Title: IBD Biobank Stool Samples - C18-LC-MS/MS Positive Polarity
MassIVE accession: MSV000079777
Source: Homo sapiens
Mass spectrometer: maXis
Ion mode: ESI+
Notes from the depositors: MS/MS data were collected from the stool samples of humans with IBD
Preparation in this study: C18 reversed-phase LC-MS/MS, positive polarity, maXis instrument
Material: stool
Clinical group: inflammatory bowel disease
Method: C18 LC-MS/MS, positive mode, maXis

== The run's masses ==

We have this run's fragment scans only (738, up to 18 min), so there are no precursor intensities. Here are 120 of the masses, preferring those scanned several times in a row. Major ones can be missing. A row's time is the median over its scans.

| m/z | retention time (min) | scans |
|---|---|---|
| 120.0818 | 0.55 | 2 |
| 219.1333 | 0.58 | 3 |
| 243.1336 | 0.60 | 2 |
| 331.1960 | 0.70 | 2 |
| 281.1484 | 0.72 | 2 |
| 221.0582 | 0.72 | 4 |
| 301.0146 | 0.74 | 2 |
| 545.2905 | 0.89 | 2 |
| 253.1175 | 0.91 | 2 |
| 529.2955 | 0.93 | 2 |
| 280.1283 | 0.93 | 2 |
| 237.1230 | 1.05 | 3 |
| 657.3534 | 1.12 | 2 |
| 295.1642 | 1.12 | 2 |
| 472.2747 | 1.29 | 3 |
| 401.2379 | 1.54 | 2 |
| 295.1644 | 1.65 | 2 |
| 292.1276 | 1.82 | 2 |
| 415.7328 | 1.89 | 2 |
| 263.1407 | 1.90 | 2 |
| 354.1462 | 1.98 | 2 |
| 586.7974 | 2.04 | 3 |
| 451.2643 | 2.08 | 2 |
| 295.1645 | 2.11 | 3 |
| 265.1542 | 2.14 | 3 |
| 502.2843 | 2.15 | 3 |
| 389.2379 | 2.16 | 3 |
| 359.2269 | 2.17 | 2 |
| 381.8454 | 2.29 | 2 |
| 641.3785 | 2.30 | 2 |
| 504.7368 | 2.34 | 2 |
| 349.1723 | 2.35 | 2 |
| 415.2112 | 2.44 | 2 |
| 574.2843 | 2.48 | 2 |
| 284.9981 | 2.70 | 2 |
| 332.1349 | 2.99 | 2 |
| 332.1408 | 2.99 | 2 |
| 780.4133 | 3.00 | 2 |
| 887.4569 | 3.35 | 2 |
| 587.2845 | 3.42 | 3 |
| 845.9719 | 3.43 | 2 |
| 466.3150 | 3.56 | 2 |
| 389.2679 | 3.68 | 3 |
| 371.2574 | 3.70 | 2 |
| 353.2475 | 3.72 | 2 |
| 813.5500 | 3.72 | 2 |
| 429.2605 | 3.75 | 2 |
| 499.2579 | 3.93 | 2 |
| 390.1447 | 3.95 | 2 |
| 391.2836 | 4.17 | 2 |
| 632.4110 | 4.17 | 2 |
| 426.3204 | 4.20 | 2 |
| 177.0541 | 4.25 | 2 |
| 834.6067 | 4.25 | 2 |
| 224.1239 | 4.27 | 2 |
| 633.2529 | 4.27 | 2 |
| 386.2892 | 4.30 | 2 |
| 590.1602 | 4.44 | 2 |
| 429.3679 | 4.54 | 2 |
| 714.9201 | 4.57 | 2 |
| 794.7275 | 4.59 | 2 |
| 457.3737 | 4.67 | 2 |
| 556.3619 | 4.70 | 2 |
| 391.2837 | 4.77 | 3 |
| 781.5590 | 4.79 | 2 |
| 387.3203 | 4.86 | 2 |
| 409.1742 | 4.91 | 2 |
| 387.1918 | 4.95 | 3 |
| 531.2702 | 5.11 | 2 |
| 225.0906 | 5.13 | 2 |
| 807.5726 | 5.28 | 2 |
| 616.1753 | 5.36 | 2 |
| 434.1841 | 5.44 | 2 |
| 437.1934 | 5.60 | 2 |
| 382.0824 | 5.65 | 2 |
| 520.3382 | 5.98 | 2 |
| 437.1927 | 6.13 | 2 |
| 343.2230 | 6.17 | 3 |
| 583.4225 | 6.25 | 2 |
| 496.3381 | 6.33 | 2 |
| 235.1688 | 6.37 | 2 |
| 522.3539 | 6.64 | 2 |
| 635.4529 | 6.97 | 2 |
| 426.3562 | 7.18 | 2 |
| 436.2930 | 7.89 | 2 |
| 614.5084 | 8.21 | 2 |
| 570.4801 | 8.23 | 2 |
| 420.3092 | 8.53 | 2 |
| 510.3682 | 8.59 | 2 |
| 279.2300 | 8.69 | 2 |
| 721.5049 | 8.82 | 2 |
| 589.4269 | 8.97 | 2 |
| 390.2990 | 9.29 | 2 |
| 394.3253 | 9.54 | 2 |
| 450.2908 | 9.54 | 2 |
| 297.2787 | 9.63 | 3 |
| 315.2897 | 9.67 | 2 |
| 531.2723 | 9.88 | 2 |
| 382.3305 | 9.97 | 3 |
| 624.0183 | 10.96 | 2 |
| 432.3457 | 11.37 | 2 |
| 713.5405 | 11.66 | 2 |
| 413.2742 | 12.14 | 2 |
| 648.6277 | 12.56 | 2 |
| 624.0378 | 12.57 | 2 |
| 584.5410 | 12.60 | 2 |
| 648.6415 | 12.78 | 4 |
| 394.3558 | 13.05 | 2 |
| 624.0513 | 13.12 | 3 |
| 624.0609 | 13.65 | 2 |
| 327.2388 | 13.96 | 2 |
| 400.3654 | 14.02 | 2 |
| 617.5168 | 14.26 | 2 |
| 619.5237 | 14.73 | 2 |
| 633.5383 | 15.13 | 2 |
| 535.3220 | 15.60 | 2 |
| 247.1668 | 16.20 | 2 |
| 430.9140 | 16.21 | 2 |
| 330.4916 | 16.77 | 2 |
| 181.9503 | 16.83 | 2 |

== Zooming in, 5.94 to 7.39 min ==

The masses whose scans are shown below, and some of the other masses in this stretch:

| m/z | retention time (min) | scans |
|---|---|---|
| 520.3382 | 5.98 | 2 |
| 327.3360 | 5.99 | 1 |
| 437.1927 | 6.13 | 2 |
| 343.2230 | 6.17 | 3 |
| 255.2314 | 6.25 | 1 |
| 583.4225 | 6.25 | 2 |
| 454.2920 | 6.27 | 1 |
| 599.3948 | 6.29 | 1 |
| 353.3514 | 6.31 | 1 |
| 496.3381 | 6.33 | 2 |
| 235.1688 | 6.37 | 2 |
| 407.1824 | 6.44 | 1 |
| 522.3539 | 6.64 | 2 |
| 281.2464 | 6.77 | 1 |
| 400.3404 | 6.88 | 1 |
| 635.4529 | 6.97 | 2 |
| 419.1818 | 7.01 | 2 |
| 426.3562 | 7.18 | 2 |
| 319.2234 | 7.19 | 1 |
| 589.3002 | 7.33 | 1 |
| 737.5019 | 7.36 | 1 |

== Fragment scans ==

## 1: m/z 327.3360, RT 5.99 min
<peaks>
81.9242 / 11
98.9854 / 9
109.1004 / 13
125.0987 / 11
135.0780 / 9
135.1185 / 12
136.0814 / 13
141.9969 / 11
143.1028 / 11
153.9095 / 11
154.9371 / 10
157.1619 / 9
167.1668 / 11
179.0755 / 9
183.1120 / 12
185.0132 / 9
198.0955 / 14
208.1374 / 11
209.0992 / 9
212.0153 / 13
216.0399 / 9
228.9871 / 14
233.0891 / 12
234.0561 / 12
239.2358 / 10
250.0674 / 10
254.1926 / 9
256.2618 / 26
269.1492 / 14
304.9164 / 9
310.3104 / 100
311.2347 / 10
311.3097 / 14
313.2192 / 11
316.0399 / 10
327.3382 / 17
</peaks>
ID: C20H43N2O+; most likely C20H42N2O as [M+H]+. No structure assigned. Some main peaks are unassigned, so the spectrum may be mixed.

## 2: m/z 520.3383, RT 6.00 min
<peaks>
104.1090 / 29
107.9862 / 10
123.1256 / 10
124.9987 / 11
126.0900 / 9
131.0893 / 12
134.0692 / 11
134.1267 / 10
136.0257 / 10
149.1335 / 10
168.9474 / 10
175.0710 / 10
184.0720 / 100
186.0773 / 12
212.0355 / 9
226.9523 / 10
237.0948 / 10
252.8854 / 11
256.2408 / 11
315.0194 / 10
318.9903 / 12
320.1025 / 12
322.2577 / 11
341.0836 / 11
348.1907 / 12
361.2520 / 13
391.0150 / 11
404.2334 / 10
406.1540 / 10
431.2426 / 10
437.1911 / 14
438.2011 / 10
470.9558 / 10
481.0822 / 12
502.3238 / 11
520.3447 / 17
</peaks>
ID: C26H51NO7P+; most likely C26H50NO7P as [M+H]+. No structure assigned.

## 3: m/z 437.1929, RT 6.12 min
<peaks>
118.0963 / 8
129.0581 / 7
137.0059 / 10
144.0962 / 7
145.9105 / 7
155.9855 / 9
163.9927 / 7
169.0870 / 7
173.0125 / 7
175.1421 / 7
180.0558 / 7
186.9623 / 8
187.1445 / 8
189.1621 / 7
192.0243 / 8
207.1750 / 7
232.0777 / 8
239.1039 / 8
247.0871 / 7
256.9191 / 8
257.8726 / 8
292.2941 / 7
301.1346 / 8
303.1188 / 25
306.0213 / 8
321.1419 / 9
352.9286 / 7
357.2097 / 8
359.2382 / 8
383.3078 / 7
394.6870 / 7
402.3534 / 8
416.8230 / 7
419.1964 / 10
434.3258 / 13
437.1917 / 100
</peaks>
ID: Ion formula C24H30NaO6+; adduct and structure open. Another ion of the same compound would help confirm this.

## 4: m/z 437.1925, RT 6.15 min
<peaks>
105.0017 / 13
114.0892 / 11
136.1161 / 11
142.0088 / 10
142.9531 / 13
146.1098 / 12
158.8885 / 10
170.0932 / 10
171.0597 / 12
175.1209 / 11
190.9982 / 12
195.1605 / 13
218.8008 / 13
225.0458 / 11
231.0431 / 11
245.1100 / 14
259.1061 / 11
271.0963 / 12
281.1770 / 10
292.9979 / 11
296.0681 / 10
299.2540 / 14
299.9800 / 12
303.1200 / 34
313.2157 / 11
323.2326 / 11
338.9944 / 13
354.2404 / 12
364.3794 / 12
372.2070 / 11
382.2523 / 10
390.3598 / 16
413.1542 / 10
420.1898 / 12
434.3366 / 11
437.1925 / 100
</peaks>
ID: Ion formula C24H30NaO6+; adduct and structure open. Another ion of the same compound would help confirm this.

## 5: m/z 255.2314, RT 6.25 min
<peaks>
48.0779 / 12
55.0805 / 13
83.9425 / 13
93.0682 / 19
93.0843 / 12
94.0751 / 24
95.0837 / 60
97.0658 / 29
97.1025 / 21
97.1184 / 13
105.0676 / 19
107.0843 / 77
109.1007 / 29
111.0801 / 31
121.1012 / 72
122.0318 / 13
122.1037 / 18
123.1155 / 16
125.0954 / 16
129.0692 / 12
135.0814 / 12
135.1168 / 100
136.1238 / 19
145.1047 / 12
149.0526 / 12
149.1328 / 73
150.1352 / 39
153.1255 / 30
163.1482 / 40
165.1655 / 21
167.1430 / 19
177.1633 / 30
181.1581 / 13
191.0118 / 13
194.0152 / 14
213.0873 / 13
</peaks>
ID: Best ion formula, uncertain: C16H31O2+. The call may need more than this one scan. Some main peaks are unassigned, so the spectrum may be mixed.

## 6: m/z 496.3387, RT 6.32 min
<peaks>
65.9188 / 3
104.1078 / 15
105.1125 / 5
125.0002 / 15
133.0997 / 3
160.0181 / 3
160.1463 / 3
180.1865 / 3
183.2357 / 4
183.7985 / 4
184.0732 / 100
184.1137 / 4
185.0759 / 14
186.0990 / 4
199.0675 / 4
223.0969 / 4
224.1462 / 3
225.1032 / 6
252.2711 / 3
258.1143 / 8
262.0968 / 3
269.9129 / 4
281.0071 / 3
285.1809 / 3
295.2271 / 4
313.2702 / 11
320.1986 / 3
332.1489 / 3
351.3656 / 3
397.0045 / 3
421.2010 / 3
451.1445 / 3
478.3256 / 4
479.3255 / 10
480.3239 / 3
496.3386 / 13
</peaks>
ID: lysophosphatidylcholine; LPC 16:0; C24H50NO7P; [M+H]+. Branching and the place of the chain on the backbone are not determined.
Peaks:
125.0002 C2H6O4P+
184.0732 C5H15NO4P+
223.0969 C12H15O4+
496.3386 C24H51NO7P+ precursor

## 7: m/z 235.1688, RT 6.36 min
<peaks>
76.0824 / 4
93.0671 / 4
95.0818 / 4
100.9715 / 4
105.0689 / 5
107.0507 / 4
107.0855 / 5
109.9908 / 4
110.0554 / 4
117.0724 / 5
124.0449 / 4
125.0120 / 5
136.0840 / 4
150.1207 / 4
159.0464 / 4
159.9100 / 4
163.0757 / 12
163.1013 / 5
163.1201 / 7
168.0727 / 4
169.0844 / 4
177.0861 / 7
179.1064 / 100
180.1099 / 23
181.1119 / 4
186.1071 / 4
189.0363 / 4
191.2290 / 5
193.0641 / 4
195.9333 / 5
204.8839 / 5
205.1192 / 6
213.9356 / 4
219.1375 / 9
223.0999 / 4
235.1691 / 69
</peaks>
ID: C15H23O2+; most likely C15H22O2 as [M+H]+. No structure assigned. Estimated probability 0.82.
Peaks:
105.0689 C8H9+ (C7H14O2 lost)
107.0855 C8H11+ (C7H12O2 lost)
163.0757 C10H11O2+ (C5H12 lost)
179.1064 C11H15O2+ (C4H8 lost)
219.1375 C14H19O2+ (CH4 lost)
235.1691 C15H23O2+ precursor

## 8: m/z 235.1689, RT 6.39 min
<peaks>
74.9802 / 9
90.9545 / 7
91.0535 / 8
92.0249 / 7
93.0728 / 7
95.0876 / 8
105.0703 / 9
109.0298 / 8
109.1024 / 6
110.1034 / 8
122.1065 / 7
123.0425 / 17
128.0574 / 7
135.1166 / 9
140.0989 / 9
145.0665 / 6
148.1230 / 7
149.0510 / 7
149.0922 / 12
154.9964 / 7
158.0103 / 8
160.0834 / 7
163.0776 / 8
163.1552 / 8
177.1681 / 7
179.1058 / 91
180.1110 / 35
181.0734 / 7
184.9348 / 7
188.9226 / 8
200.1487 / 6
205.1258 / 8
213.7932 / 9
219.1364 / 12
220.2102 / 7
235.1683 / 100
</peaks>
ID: C15H23O2+; most likely C15H22O2 as [M+H]+. No structure assigned. Estimated probability 0.71.
Peaks:
91.0535 C7H7+ (C8H16O2 lost)
105.0703 C8H9+ (C7H14O2 lost)
135.1166 C10H15+ (C5H8O2 lost)
179.1058 C11H15O2+ (C4H8 lost)
219.1364 C14H19O2+ (CH4 lost)
235.1683 C15H23O2+ precursor

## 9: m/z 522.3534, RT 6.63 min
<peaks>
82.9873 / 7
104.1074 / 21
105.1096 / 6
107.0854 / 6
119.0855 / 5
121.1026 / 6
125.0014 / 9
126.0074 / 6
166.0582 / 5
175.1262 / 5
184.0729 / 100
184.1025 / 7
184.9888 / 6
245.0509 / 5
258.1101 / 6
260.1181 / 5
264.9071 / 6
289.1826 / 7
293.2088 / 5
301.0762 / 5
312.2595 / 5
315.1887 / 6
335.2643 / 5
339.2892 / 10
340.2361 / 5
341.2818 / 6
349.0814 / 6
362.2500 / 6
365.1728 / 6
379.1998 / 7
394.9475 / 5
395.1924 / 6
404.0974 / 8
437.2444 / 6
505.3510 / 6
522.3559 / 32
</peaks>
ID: Level 3: LPC 18:1 | C26H52NO7P | [M+H]+. Double-bond position and branching are not determined.
Peaks:
104.1074 C5H14NO+
107.0854 C8H11+
119.0855 C9H11+
184.0729 C5H15NO4P+
258.1101 C8H21NO6P+
339.2892 C21H39O3+ (C5H14NO4P lost)
341.2818 C24H37O+
365.1728 C16H30O7P+ (C10H23N lost)
522.3559 C26H53NO7P+ precursor

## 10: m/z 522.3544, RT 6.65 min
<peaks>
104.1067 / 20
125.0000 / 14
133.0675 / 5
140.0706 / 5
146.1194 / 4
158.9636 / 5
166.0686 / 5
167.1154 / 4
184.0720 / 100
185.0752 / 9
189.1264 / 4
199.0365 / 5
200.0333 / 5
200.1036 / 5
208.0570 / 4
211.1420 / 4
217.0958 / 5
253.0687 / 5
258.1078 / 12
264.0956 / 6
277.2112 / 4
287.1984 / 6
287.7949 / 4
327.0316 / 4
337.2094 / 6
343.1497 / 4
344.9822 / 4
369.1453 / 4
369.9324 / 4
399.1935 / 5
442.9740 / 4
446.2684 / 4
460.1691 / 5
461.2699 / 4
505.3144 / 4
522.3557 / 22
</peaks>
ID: Lipid: LPC 18:1 (C26H52NO7P, [M+H]+). The chain is known only by its carbons and double bonds.
Peaks:
104.1067 C5H14NO+
125.0000 C2H6O4P+
140.0706 C7H10NO2+
184.0720 C5H15NO4P+
189.1264 C13H17O+
199.0365 C5H12O6P+
200.1036 C6H19NO4P+
522.3557 C26H53NO7P+ precursor

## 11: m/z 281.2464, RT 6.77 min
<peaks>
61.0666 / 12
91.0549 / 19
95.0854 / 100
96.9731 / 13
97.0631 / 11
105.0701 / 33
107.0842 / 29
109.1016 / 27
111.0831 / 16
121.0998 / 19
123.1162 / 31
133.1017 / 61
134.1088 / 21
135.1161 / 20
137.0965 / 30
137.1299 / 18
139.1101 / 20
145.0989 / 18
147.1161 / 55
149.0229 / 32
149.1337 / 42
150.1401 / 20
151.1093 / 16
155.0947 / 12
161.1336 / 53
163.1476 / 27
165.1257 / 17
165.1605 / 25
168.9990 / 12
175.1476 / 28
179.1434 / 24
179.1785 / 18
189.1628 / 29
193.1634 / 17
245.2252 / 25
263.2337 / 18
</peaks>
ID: Ion formula C18H33O2+; adduct and structure open.

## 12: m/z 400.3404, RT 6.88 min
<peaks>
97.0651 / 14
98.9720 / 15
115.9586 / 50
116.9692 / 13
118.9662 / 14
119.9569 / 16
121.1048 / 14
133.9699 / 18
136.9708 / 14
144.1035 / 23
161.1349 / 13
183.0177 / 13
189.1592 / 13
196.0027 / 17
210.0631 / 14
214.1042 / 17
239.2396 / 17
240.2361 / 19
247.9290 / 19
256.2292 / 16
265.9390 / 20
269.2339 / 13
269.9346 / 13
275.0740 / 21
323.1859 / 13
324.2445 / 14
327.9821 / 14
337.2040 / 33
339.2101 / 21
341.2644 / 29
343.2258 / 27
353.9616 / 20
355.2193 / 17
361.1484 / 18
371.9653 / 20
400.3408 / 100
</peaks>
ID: Best ion formula, uncertain: C23H46NO4+. Some main peaks are unassigned, so the spectrum may be mixed.

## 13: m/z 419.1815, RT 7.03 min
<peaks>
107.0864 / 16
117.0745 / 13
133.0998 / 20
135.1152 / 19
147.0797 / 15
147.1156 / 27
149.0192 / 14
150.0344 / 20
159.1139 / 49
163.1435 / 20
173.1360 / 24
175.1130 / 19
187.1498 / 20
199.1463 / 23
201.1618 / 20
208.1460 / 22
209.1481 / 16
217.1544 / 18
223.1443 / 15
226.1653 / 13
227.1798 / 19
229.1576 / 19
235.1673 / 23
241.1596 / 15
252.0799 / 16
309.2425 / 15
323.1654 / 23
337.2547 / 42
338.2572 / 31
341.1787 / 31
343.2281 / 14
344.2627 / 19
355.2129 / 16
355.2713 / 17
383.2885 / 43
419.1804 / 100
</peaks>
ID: Best ion formula, uncertain: C24H28NaO5+. Another ion of the same compound would help confirm this.

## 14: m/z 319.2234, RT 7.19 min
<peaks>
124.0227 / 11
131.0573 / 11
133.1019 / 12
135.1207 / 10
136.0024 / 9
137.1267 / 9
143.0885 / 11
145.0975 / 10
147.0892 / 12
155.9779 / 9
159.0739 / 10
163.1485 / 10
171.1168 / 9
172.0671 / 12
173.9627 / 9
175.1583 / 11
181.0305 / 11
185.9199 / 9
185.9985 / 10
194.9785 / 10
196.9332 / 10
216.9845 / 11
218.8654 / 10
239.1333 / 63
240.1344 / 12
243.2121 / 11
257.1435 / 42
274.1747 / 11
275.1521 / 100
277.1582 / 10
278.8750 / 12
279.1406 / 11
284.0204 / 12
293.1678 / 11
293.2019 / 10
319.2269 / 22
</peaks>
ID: By mass alone: 163.1485 C12H19+.

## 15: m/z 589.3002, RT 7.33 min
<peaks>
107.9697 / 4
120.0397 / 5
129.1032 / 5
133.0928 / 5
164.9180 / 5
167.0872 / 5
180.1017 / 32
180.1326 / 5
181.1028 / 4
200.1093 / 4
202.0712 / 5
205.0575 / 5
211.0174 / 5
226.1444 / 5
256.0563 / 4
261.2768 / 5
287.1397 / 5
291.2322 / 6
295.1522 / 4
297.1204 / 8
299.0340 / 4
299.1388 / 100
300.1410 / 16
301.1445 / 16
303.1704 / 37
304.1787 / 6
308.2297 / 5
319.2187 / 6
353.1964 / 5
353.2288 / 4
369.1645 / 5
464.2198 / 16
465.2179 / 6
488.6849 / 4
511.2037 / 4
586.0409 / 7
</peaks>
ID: Best ion formula, uncertain: C33H41N4O6+. Estimated probability 0.80.
Possible structures for C33H40N4O6 [M+H]+ (probability):
C=CC1=C(C)C(Cc2[nH]c(Cc3[nH]c(CC4=C(CC)C(C)C(=O)N4)c(C)c3CCC(=O)O)c(CCC(=O)O)c2C)=NC1=O, p=9%
C=CC1=C(C)C(Cc2[nH]c(Cc3[nH]c(CC4=NC(=O)C(C)C4CC)c(C)c3CCC(=O)O)c(CCC(=O)O)c2C)=NC1=O, p=7%
C=CC1=C(C)C(Cc2[nH]c(Cc3[nH]c(C=C4NC(=O)C(C)C4CC)c(C)c3CCC(=O)O)c(CCC(=O)O)c2C)=NC1=O, p=4%
something else, p=80%
Peaks:
180.1017 C10H14NO2+
202.0712 C8H12NO5+
256.0563 C9H10N3O6+
287.1397 C16H19N2O3+
291.2322 C19H31O2+
299.1388 C17H19N2O3+
303.1704 C17H23N2O3+
304.1787 C20H22N3+
464.2198 C31H30NO3+
465.2179 C30H29N2O3+

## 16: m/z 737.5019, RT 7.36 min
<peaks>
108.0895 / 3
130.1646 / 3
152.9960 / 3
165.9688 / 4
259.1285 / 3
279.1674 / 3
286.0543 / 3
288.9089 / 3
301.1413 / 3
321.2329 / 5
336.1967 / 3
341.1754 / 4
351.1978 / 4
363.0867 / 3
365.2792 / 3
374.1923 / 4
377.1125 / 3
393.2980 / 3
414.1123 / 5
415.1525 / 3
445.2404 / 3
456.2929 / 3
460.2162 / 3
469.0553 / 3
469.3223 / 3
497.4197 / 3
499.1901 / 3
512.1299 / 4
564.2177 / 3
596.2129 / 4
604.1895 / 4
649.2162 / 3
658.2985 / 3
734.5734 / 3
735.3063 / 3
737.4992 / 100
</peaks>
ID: Best ion formula, uncertain: C36H74NaO13+. Another ion of the same compound would help confirm this.

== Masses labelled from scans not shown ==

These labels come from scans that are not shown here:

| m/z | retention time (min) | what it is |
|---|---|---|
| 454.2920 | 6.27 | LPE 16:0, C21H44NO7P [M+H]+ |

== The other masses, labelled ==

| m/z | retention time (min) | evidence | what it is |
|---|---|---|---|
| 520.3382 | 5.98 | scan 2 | probably C26H50NO7P [M+H]+ |
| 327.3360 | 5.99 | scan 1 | probably C20H42N2O [M+H]+ (the spectrum may be mixed) |
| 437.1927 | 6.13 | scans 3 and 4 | probably C24H30NaO6+ |
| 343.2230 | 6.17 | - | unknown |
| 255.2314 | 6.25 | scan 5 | tentatively C16H31O2+ (the spectrum may be mixed) |
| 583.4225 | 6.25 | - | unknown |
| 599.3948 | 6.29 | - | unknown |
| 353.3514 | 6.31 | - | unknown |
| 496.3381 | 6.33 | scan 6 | LPC 16:0, C24H50NO7P [M+H]+ |
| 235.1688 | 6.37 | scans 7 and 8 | probably C15H22O2 [M+H]+ |
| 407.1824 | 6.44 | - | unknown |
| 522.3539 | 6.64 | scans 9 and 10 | LPC 18:1, C26H52NO7P [M+H]+ |
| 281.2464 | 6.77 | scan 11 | probably C18H33O2+ |
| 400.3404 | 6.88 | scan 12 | tentatively C23H46NO4+ (the spectrum may be mixed) |
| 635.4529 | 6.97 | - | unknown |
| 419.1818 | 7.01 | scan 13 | tentatively C24H28NaO5+ |
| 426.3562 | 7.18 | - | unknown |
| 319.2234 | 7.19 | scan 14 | unknown |
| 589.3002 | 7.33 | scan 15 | tentatively C33H41N4O6+ |
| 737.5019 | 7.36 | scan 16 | tentatively C36H74NaO13+ |